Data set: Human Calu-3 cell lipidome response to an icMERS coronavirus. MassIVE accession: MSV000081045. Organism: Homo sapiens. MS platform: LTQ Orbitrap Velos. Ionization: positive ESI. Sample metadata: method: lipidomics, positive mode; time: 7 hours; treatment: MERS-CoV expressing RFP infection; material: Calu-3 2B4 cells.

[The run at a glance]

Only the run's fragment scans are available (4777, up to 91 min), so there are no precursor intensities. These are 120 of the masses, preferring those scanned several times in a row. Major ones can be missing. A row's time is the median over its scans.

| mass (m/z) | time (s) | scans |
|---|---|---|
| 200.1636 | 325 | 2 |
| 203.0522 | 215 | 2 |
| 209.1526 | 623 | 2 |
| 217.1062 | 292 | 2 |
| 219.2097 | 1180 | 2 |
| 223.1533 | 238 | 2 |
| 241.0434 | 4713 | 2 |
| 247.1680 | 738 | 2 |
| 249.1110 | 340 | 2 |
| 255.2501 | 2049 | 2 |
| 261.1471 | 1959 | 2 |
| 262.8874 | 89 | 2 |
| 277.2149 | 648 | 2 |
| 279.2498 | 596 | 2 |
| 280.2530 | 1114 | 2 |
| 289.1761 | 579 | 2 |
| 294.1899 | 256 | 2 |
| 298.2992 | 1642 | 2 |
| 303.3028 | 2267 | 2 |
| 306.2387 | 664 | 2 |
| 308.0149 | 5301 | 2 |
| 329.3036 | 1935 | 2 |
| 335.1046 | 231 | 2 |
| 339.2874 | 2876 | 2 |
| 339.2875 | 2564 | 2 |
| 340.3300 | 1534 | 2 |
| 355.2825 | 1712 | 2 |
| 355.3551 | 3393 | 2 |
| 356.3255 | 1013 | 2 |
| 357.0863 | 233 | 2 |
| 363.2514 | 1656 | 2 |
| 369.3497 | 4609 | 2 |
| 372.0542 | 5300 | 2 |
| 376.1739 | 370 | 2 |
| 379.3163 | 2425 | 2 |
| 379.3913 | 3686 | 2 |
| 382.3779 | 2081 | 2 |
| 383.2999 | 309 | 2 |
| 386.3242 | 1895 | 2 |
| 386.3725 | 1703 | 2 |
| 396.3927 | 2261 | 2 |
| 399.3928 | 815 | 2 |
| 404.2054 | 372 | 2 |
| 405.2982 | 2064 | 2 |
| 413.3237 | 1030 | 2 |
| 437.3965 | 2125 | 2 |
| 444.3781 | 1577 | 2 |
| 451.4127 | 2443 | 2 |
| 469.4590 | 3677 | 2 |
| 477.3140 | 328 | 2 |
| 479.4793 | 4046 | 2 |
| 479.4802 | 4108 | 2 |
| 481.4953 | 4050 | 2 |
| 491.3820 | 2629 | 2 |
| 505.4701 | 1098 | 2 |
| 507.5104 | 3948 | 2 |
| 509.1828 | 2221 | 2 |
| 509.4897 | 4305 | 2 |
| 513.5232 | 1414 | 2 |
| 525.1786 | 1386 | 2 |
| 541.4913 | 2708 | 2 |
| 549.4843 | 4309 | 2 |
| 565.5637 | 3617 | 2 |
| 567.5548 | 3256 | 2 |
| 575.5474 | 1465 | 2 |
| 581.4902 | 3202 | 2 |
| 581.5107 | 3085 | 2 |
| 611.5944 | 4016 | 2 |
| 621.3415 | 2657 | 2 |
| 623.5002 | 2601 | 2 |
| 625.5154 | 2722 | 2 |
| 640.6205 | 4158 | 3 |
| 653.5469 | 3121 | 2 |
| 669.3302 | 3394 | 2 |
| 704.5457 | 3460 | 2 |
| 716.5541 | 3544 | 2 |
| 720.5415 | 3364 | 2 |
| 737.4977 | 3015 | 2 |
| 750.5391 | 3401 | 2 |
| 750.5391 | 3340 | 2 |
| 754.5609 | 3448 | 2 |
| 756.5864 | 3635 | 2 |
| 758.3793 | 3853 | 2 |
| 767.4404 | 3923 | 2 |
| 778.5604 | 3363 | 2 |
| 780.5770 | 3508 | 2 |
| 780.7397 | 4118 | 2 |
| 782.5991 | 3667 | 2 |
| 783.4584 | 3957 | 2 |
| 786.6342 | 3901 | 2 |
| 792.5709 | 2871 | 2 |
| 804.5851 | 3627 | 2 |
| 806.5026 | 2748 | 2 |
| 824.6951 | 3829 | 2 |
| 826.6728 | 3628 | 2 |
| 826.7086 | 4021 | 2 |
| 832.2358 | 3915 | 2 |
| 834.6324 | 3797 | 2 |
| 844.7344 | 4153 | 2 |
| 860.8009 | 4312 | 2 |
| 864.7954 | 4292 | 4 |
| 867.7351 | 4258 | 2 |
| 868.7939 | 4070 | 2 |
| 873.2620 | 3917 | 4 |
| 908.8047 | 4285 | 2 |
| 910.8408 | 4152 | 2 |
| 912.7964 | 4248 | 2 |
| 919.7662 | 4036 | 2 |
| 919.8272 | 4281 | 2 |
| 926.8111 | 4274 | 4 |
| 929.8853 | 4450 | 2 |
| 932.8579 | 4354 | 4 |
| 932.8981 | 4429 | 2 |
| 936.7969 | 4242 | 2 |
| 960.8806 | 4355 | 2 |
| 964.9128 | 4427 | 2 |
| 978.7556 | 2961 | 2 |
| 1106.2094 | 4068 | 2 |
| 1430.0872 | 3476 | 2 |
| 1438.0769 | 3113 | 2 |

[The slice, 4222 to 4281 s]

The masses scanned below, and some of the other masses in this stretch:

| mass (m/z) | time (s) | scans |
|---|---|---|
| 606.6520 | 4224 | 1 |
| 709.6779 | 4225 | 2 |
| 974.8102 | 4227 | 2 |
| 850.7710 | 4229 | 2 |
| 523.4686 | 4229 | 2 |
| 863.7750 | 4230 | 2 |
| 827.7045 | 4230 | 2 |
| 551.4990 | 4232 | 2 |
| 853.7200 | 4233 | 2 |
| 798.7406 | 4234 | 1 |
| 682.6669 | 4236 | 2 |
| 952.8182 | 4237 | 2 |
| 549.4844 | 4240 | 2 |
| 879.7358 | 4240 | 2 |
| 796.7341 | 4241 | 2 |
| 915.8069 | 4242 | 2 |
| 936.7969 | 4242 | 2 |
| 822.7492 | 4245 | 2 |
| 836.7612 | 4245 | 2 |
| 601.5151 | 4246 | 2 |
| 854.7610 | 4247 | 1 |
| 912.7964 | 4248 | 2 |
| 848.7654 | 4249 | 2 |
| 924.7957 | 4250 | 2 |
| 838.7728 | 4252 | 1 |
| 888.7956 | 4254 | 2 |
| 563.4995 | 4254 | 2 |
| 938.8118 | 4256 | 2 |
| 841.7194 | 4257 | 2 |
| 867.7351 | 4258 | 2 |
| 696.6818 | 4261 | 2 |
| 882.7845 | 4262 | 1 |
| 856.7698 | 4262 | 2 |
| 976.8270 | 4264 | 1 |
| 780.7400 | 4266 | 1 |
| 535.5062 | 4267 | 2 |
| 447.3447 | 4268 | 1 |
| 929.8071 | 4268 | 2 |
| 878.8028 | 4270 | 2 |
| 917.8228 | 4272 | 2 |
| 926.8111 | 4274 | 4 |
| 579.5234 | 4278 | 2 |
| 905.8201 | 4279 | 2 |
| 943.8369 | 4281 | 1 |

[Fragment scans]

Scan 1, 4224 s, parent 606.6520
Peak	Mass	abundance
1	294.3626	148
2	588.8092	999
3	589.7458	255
Reads as inorganic or metal-containing ion. A better scan would help confirm this. Estimated probability 0.78.

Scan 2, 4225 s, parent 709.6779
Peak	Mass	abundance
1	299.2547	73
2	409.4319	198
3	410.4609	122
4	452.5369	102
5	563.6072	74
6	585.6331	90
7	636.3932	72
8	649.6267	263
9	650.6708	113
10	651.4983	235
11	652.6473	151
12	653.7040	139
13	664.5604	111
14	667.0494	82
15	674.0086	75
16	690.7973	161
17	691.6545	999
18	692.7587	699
Tentative composition C44H89N2O4+. This ion alone may not settle the call.

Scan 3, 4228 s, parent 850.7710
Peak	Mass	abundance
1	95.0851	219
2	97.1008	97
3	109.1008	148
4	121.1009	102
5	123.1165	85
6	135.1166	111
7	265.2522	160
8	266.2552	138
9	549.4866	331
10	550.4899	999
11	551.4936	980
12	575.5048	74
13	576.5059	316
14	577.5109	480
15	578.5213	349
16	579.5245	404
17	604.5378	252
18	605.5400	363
Tentative composition C53H102NO6+. The selected precursor is its M+2 isotope peak.

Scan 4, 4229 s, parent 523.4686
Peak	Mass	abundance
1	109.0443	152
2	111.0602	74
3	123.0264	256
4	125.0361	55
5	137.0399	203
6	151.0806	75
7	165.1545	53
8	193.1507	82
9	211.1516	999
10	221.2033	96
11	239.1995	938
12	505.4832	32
The ion is C33H63O4+. A better scan would help confirm this.

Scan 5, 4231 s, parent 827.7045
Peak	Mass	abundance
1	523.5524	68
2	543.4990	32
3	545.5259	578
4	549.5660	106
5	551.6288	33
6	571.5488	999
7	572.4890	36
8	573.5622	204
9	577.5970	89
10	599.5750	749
The ion is C51H96NaO6+. Estimated probability 0.97. Class: Glycerolipids. A better scan would help confirm this.
Peaks:
  545.5259 = C35H70NaO2+

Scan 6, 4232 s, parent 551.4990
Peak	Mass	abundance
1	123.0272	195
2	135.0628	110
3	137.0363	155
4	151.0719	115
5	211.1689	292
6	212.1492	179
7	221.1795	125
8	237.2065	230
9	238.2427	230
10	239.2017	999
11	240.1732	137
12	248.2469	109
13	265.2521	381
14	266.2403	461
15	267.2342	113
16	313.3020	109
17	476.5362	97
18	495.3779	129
Tentative composition C35H67O4+. A better scan would help confirm this.

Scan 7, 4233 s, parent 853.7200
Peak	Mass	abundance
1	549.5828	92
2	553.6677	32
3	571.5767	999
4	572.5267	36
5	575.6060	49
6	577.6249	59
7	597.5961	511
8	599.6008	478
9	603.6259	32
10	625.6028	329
Tentative composition C53H98NaO6+.
Peaks:
  571.5767 = C38H76NaO+

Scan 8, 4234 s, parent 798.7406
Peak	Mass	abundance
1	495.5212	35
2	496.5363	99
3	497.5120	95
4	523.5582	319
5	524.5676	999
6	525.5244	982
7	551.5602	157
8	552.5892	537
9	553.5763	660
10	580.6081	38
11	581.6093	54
Tentative composition C49H98NO6+. The selected precursor is its M+2 isotope peak.

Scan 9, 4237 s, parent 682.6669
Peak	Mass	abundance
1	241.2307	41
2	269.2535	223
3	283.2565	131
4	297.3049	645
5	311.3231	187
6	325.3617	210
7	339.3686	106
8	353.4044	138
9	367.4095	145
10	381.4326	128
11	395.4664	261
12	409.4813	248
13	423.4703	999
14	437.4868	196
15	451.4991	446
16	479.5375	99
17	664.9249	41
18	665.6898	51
Tentative composition C43H88NO4+. A better scan would help confirm this. Some main peaks are unassigned, so the spectrum may be mixed.

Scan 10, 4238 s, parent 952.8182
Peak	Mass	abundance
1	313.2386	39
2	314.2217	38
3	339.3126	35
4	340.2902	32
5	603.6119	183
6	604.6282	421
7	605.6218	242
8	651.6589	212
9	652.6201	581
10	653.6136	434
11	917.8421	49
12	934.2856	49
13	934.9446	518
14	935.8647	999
Tentative composition C61H108NO6+. The selected precursor is its M+2 isotope peak.

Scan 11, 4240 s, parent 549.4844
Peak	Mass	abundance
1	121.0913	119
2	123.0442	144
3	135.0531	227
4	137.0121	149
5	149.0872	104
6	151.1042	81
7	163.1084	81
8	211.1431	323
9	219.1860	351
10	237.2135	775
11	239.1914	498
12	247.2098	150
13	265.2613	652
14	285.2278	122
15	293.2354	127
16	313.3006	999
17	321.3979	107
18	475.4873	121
The ion is C35H65O4+. A better scan would help confirm this. Some main peaks are unassigned, so the spectrum may be mixed.

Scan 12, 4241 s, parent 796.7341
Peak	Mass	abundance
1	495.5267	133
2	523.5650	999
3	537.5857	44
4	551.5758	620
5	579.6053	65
Tentative composition C49H98NO6+. A better scan would help confirm this.

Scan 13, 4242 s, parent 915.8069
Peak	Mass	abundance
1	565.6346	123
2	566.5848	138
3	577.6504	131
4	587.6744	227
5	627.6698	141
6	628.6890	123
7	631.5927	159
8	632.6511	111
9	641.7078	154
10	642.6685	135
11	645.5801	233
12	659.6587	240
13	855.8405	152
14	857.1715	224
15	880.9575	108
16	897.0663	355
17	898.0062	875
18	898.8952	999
Tentative composition C57H107N2O6+. This ion alone may not settle the call.

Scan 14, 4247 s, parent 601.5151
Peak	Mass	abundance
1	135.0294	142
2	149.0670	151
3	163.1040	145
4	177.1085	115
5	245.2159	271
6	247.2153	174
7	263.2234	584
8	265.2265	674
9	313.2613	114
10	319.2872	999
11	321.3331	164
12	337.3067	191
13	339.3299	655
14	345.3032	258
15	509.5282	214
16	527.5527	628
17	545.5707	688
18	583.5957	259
Tentative composition C39H69O4+. A better scan would help confirm this.

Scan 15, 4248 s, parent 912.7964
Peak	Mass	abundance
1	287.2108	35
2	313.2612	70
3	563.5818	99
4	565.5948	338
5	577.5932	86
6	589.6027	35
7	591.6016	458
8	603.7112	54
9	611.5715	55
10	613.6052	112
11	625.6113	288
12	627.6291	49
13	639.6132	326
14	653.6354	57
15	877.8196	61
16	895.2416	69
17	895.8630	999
Tentative composition C58H106NO6+.

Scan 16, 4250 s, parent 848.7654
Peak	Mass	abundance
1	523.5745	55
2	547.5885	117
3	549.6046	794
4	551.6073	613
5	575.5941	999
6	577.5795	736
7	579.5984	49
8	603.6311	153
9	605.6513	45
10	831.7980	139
Tentative composition C53H102NO6+. A better scan would help confirm this.

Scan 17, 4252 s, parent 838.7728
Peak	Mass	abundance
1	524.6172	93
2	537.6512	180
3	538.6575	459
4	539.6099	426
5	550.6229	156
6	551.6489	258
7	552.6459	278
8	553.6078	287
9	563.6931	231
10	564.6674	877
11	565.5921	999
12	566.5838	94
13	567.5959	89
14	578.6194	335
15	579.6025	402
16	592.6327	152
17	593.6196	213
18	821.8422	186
Tentative composition C52H102NO6+. The selected precursor is its M+2 isotope peak.

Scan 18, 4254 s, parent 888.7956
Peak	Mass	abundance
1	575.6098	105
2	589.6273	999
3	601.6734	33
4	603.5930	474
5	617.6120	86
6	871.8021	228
The ion is C56H106NO6+. Estimated probability 0.98. Class: Glycerolipids. A better scan would help confirm this.
Peaks:
  575.6098 = C40H79O+
  589.6273 = C41H81O+

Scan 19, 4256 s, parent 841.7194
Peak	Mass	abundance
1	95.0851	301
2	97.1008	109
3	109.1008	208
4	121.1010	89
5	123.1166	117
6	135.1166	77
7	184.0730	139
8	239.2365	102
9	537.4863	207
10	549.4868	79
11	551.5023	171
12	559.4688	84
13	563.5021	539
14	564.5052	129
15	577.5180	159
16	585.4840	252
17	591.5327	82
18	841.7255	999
Ion C52H98NaO6+, likely [M+Na]+ of C52H98O6; structure open. Estimated probability 0.80. Class: Glycerolipids. A better scan would help confirm this.
Peaks:
  95.0851 = C7H11+
  97.1008 = C7H13+
  109.1008 = C8H13+
  121.1010 = C9H13+
  123.1166 = C9H15+
  135.1166 = C10H15+
  239.2365 = C16H31O+
  559.4688 = C34H64NaO4+
  585.4840 = C36H66NaO4+
  841.7255 = precursor

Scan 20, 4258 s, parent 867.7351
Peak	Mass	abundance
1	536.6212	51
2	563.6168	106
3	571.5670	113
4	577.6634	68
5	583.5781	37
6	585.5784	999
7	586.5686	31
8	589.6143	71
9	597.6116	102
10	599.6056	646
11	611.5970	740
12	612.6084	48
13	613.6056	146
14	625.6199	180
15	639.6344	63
The ion is C54H100NaO6+. A better scan would help confirm this.

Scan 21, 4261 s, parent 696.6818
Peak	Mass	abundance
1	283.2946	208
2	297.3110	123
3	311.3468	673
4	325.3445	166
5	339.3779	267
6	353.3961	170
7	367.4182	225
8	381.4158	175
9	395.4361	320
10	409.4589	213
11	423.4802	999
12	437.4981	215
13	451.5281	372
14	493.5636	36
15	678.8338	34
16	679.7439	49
The ion is C44H90NO4+. A better scan would help confirm this.

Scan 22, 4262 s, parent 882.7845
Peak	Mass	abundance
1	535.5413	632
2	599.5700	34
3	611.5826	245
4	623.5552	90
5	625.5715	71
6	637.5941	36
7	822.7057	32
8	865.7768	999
Tentative composition C57H104NO5+. A better scan would help confirm this.

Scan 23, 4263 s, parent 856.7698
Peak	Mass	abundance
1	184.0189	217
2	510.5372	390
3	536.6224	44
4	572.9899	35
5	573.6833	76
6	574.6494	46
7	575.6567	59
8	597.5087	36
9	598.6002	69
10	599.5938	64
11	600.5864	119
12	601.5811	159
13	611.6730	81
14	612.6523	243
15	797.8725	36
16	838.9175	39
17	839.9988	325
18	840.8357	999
Tentative composition C55H102NO5+. A better scan would help confirm this.

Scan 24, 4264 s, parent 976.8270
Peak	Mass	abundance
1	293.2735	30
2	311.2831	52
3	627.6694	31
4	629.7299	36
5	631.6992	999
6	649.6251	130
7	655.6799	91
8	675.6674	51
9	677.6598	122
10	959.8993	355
Tentative composition C63H110NO6+. Estimated probability 0.65.
Peaks:
  649.6251 = C46H81O+
  677.6598 = C48H85O+

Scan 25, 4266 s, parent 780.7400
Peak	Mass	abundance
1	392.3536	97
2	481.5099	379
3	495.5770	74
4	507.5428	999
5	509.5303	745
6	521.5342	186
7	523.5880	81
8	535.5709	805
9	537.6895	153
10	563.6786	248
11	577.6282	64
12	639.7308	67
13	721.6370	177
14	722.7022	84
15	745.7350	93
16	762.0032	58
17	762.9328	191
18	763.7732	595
Tentative composition C49H98NO5+.

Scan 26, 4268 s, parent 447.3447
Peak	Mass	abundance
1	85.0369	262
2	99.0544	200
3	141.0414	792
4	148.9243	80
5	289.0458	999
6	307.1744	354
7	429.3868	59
Tentative composition C28H47O4+. A better scan would help confirm this. Some main peaks are unassigned, so the spectrum may be mixed.

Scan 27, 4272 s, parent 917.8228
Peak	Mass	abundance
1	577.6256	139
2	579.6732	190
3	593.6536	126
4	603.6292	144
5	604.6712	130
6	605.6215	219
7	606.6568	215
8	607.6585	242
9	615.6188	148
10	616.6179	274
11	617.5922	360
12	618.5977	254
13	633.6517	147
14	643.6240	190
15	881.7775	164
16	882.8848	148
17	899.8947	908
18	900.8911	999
Tentative composition C57H109N2O6+. A better scan would help confirm this.

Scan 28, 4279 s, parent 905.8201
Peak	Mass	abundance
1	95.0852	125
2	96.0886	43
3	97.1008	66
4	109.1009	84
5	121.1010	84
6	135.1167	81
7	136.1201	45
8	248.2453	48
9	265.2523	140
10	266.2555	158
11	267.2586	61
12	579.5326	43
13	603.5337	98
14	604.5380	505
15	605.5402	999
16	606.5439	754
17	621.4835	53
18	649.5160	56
By mass alone: 135.1167 C10H15+, 121.1010 C9H13+, 109.1009 C8H13+, 97.1008 C7H13+, 95.0852 C7H11+. Formula: undetermined. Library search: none.

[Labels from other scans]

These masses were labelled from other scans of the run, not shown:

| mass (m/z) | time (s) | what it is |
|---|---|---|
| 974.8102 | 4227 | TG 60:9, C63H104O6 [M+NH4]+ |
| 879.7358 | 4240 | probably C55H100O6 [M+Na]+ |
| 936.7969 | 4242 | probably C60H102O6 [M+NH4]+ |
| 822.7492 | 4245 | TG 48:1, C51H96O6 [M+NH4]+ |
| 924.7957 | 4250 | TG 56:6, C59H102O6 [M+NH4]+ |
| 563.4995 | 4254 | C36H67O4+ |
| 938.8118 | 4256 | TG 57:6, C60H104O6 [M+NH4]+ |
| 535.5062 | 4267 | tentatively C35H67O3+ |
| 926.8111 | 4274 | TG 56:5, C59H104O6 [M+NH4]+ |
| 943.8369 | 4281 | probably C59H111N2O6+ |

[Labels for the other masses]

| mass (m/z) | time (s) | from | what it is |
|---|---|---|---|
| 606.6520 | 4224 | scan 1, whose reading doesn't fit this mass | unassigned |
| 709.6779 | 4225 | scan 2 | tentatively C44H89N2O4+ |
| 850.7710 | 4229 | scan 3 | perhaps an isotope peak of C53H102NO6+ |
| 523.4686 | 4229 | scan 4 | probably C33H63O4+ |
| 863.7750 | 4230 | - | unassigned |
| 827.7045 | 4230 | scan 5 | probably C51H96NaO6+ |
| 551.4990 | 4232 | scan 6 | tentatively C35H67O4+ |
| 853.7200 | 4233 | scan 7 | tentatively C53H98NaO6+ |
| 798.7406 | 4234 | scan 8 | perhaps an isotope peak of C49H98NO6+ |
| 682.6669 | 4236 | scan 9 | tentatively C43H88NO4+ (the spectrum may be mixed) |
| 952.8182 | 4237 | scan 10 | perhaps an isotope peak of C61H108NO6+ |
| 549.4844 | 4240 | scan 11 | probably C35H65O4+ (the spectrum may be mixed) |
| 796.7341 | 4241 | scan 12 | tentatively C49H98NO6+ |
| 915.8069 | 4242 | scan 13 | tentatively C57H107N2O6+ |
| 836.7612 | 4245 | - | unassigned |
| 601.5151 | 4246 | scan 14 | tentatively C39H69O4+ |
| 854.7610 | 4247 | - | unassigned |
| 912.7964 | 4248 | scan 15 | tentatively C58H106NO6+ |
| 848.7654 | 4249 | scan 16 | tentatively C53H102NO6+ |
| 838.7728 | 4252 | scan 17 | perhaps an isotope peak of C52H102NO6+ |
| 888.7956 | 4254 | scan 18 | probably C56H106NO6+ |
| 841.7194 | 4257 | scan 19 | probably C52H98O6 [M+Na]+ |
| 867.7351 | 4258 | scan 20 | probably C54H100NaO6+ |
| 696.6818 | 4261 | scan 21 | probably C44H90NO4+ |
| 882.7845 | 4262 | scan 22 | tentatively C57H104NO5+ |
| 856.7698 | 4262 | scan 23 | tentatively C55H102NO5+ |
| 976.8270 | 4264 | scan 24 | tentatively C63H110NO6+ |
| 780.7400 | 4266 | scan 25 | tentatively C49H98NO5+ |
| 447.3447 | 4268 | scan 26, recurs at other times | tentatively C28H47O4+ (the spectrum may be mixed) (perhaps background, or a peak's tail) |
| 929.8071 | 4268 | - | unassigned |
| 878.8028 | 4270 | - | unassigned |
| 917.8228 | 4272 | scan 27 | tentatively C57H109N2O6+ |
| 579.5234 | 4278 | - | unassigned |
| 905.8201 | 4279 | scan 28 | unassigned |